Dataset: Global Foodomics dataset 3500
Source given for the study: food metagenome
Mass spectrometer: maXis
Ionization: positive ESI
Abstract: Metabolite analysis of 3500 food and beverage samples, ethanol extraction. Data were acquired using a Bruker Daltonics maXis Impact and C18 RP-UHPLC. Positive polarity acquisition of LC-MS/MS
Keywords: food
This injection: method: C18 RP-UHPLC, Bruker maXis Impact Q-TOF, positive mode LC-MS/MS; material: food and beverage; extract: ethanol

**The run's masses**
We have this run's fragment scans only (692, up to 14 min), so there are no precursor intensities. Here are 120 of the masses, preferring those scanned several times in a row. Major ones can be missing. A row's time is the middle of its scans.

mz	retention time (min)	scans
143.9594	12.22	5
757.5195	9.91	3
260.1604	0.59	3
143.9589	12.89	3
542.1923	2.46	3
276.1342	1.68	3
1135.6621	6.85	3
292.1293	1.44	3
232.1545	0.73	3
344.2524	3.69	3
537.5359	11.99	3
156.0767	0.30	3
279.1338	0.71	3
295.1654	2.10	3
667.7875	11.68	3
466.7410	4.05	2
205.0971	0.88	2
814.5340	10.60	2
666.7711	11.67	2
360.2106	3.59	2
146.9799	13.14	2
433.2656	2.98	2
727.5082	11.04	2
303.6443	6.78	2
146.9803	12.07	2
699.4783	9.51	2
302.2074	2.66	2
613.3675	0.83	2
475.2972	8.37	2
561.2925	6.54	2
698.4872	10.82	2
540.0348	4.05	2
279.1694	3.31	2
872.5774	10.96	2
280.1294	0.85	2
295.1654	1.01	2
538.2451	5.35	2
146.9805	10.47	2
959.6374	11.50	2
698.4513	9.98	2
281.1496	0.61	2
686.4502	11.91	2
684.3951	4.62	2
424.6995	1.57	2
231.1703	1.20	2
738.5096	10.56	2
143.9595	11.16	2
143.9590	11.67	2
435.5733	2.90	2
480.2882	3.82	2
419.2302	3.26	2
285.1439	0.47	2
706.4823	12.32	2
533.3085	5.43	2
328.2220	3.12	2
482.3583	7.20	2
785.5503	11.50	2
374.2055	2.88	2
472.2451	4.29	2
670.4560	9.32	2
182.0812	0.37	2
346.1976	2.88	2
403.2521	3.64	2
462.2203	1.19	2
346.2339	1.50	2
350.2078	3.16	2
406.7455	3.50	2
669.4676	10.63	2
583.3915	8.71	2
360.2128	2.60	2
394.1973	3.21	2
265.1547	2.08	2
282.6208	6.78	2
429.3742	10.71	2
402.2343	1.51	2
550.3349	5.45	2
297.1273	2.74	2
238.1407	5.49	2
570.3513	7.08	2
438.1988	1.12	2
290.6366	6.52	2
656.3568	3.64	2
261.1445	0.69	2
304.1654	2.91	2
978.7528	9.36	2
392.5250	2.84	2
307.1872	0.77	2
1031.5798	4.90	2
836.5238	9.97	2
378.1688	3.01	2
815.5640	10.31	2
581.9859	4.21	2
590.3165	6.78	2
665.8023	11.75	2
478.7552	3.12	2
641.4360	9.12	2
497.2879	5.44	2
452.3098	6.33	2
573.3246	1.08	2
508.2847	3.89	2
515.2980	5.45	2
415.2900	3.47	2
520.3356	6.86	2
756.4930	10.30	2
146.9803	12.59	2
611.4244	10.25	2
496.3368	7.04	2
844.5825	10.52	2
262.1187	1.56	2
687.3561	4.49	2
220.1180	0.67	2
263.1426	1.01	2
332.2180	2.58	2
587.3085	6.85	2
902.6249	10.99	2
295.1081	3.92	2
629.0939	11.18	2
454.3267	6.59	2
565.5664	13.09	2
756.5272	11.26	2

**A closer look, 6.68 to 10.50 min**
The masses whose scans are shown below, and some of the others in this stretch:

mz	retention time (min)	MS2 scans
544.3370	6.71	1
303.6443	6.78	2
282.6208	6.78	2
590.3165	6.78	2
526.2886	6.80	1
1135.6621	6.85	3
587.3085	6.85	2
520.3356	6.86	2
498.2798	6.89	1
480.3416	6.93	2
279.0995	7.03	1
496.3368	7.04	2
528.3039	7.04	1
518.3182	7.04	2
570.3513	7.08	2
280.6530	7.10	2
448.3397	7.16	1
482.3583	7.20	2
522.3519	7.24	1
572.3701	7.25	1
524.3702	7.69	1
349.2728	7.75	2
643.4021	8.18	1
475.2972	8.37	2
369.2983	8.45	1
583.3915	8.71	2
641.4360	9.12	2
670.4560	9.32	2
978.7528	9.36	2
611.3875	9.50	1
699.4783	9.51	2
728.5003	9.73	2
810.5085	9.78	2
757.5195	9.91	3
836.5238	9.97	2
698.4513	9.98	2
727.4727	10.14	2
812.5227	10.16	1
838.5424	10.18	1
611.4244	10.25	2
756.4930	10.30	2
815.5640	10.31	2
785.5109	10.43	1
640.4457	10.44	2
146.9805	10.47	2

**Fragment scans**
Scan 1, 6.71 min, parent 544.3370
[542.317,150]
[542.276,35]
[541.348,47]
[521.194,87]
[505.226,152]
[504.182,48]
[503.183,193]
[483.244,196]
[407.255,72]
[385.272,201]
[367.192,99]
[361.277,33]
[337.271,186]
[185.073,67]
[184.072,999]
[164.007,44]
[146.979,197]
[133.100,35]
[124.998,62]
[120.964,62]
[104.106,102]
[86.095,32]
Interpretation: Probably LPC 20:4 or its isomer PC O-20:4, C28H50NO7P, as [M+H]+. Confidence 0.71.
Assigned peaks:
  104.106 C5H14NO+
  124.998 C2H6O4P+
  184.072 C5H15NO4P+
  337.271 C21H37O3+

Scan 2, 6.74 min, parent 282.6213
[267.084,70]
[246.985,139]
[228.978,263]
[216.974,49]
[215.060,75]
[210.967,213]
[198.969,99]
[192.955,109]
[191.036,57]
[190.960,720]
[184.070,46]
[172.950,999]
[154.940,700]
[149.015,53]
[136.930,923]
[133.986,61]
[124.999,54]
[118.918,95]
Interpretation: Likely inorganic or metal-containing ion. Confidence 0.80.

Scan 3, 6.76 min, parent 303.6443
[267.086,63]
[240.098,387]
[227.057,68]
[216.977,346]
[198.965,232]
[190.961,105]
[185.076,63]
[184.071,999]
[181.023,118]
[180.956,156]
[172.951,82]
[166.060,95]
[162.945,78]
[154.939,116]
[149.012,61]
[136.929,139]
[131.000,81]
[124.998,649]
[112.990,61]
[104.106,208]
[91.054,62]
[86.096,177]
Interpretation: Small ions: 86.096 C5H12N+.

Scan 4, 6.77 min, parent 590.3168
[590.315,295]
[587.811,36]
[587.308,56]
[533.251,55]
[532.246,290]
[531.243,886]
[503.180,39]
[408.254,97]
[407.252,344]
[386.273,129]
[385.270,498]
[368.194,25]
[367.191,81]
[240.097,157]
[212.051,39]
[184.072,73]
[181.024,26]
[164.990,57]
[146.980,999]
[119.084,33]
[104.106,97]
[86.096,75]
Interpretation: A weak lead: LPC 22:6, C30H50NO7P, [M+Na]+. Confidence 0.66.
Assigned peaks:
  86.096 C5H12N+
  104.106 C5H14NO+
  146.980 C2H5NaO4P+
  531.243 C27H41NaO7P+

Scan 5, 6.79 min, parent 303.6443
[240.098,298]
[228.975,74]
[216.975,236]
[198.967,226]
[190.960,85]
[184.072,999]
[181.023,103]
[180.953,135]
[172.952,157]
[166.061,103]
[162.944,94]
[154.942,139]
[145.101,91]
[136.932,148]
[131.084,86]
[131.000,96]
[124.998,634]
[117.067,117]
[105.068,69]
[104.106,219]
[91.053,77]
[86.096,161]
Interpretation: Small ions: 86.096 C5H12N+.

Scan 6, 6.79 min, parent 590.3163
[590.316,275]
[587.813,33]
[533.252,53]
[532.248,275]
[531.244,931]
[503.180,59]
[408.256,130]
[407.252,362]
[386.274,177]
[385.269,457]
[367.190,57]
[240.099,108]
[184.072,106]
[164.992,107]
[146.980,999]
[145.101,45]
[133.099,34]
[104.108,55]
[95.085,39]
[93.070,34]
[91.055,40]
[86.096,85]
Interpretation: A weak lead: LPC 22:6, C30H50NO7P, [M+Na]+. Confidence 0.67.
Assigned peaks:
  86.096 C5H12N+
  91.055 C7H7+
  104.108 C5H14NO+
  145.101 C11H13+
  146.980 C2H5NaO4P+
  164.992 C2H7NaO5P+
  531.244 C27H41NaO7P+
  590.316 precursor

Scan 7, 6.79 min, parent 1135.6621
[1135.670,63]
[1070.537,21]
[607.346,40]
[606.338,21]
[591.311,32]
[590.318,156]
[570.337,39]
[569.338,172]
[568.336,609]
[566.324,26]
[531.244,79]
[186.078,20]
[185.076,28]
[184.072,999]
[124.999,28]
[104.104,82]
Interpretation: Comes out with scan 4, and together they fit one molecule, C30H50NO7P, as [M+Na]+ there and [2M+H]+ here. The ion is then C60H101N2O14P2+.
Assigned peaks:
  184.072 C5H15NO4P+
  1135.670 precursor

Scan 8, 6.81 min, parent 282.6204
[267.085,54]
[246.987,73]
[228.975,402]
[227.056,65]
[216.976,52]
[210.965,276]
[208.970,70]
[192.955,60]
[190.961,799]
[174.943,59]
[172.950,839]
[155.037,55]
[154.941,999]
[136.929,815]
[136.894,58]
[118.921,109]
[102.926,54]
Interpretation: Likely inorganic or metal-containing ion. Confidence 0.80.

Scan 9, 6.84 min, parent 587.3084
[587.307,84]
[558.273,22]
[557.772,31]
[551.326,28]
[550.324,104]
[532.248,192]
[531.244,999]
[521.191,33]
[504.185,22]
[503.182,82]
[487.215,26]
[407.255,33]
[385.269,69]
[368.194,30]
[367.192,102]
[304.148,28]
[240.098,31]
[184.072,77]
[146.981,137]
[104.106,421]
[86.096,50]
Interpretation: Losses from the precursor: C4H8 to 531.244. Small ions: 104.106 C5H14NO+, 86.096 C5H12N+. Commonly read as 104.106 (choline), though other structures fit.

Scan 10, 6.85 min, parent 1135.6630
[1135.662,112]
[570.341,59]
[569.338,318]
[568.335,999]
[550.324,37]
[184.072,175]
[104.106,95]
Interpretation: Comes out with scan 4, and the two masses fit one molecule, C30H50NO7P, as [M+Na]+ there and [2M+H]+ here. The ion is then C60H101N2O14P2+.

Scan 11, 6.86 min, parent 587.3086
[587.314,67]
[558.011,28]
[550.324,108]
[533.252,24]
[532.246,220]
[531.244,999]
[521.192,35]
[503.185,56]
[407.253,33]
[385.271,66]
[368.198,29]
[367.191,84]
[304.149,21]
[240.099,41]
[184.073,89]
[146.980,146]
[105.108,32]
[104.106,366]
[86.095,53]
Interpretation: Losses from the precursor: C4H8 to 531.244. Small ions: 104.106 C5H14NO+, 86.095 C5H12N+. Commonly read as 104.106 (choline), though other structures fit.

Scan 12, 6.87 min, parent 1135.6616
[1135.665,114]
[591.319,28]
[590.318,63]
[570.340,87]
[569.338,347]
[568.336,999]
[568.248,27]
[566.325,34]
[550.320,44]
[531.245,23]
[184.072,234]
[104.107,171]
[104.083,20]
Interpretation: Elutes with scan 4, and together they fit one molecule, C30H50NO7P, as [M+Na]+ there and [2M+H]+ here. So this ion is probably C60H101N2O14P2+.

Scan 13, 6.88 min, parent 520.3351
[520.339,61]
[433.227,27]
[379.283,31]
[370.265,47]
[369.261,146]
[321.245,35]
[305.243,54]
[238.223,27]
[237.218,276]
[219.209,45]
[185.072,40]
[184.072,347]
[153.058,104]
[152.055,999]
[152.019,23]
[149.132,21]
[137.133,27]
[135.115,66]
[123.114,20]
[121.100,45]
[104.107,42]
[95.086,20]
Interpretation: Ion formula probably C26H51NO7P+.

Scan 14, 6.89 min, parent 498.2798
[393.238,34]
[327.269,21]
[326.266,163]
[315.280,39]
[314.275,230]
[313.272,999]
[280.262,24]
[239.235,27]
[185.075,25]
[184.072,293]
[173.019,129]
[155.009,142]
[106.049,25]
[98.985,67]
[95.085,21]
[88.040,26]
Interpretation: Probably LPS 16:0, C22H44NO9P, as [M+H]+. Confidence 0.70.
Assigned peaks:
  98.985 H4O4P+
  155.009 C3H8O5P+
  173.019 C3H10O6P+
  184.072 C5H15NO4P+
  313.272 C19H37O3+
  326.266 C19H36NO3+

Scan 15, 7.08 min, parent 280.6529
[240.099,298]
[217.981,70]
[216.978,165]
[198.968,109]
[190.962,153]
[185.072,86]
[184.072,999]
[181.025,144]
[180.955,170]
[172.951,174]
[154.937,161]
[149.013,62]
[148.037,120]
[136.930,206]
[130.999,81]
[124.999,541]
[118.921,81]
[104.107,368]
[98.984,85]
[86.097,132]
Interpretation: Likely inorganic or metal-containing ion. This scan alone may not settle the call. Confidence 0.66.

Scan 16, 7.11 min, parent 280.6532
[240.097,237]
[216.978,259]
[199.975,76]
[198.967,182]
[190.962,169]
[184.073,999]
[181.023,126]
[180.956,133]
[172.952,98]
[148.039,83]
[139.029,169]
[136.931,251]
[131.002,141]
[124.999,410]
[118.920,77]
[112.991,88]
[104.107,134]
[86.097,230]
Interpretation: Likely inorganic or metal-containing ion. This scan alone may not settle the call. Confidence 0.72.

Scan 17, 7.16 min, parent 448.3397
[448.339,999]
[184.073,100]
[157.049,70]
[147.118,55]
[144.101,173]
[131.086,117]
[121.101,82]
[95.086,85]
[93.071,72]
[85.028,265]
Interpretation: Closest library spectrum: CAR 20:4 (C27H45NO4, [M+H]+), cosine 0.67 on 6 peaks; too weak to name it. Ranked ion formulas (unconfirmed): C27H46NO4+ 0.73. Top candidate: [M+H]+ of C27H45NO4. If C27H46NO4+: fragments: 157.049 C7H9O4+, 147.118 C11H15+, 144.101 C7H14NO2+, 131.086 C10H11+, 121.101 C9H13+, 95.086 C7H11+, 93.071 C7H9+, 85.028 C4H5O2+.

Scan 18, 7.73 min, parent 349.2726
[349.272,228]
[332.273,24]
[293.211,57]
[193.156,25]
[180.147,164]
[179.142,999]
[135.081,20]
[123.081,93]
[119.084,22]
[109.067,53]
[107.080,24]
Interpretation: [M+H]+ of C22H36O3; a weak lead is 12,15-Epoxy-13,14-dimethyleicosa-10,12,14-trienoic acid, CCCCCc1oc(C=CCCCCCCCCC(=O)O)c(C)c1C or something close to it. Confidence 0.51.
Candidates for C22H36O3 [M+H]+, with the chance of each:
  36% 12,15-Epoxy-13,14-dimethyleicosa-10,12,14-trienoic acid, CCCCCc1oc(C=CCCCCCCCCC(=O)O)c(C)c1C
  4% 10-(4-octylfuran-3-yl)dec-8-enoic acid, CCCCCCCCc1cocc1CC=CCCCCCCC(=O)O
  60% something else
Assigned peaks:
  123.081 C8H11O+
  179.142 C12H19O+
  293.211 C18H29O3+
  349.272 precursor

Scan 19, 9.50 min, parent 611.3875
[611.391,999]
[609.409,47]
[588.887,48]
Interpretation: Ion formula probably C30H60O10P+. This ion alone may not settle the call.

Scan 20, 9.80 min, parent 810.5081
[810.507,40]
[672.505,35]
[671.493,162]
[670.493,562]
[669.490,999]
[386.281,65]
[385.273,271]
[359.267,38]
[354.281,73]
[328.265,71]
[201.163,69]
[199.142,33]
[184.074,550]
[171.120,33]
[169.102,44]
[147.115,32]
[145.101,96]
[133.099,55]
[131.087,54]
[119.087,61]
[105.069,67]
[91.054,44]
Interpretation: Ion formula C47H73NO8P+; adduct and structure open. Confidence 0.94. Class: Glycerophospholipids. This scan alone may not settle the call.
Assigned peaks:
  91.054 C7H7+
  105.069 C8H9+
  119.087 C9H11+
  131.087 C10H11+
  133.099 C10H13+
  145.101 C11H13+
  169.102 C13H13+
  201.163 C15H21+
  328.265 C22H34NO+
  354.281 C24H36NO+
  669.490 C45H65O4+
  670.493 C41H69NO4P+
  810.507 precursor

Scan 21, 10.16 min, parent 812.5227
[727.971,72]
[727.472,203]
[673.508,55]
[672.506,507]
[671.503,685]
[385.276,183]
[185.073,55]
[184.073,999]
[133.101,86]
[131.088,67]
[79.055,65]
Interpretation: Ion formula C47H75NO8P+; adduct and structure open. Confidence 0.97. Class: Glycerophospholipids.
Assigned peaks:
  79.055 C6H7+
  133.101 C10H13+
  671.503 C45H67O4+
  672.506 C41H71NO4P+
  727.472 C43H68O7P+

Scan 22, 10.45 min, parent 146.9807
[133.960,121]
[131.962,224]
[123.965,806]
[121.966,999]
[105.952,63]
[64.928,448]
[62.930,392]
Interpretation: Likely inorganic or metal-containing ion. Confidence 0.80.

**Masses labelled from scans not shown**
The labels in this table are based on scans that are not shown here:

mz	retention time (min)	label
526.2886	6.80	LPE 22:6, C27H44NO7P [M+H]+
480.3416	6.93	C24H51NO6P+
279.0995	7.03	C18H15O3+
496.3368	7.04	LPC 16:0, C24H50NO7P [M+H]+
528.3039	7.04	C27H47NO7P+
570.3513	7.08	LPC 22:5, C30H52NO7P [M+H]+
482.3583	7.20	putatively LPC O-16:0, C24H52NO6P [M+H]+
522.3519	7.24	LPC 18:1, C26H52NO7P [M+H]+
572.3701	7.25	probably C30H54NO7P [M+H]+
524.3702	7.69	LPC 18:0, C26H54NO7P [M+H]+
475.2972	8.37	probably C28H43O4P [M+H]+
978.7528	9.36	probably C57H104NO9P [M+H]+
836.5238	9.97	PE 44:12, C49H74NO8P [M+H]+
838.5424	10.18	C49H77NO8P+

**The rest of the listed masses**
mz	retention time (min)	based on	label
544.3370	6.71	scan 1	likely LPC 20:4 or its isomer PC O-20:4, C28H50NO7P [M+H]+
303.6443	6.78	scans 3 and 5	unknown
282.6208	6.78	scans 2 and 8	probably an inorganic or metal-containing ion
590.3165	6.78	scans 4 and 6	tentatively LPC 22:6, C30H50NO7P [M+Na]+
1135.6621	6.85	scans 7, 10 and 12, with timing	probably [2M+H]+ of the molecule that gives 590.3165 (tentatively LPC 22:6)
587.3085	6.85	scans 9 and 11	unknown
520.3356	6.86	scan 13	tentatively C26H51NO7P+
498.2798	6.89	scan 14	likely LPS 16:0, C22H44NO9P [M+H]+
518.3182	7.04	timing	probably [M+Na]+ of the molecule that gives 496.3368 (LPC 16:0)
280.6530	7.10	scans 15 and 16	probably an inorganic or metal-containing ion
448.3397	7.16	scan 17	unknown
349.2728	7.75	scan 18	tentatively 12,15-Epoxy-13,14-dimethyleicosa-10,12,14-trienoic acid or an isomer, C22H36O3 [M+H]+
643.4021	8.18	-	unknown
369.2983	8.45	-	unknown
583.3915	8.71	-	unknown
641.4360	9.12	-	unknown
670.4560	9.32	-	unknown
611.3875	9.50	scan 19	tentatively C30H60O10P+
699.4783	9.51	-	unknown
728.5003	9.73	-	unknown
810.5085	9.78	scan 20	probably C47H73NO8P+
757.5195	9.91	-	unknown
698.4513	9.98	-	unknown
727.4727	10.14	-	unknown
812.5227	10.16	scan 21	C47H75NO8P+
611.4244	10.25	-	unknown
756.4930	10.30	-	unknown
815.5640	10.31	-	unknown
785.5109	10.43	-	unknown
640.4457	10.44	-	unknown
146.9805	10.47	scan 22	probably an inorganic or metal-containing ion

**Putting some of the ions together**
- At 6.78 min, 2 masses probably come from one molecule, tentatively LPC 22:6 (C30H50NO7P): 590.3165 [M+Na]+ and 1135.6621 [2M+H]+.
- At 7.04 min, 2 masses probably come from one molecule, LPC 16:0 (C24H50NO7P): 496.3368 [M+H]+ and 518.3182 [M+Na]+.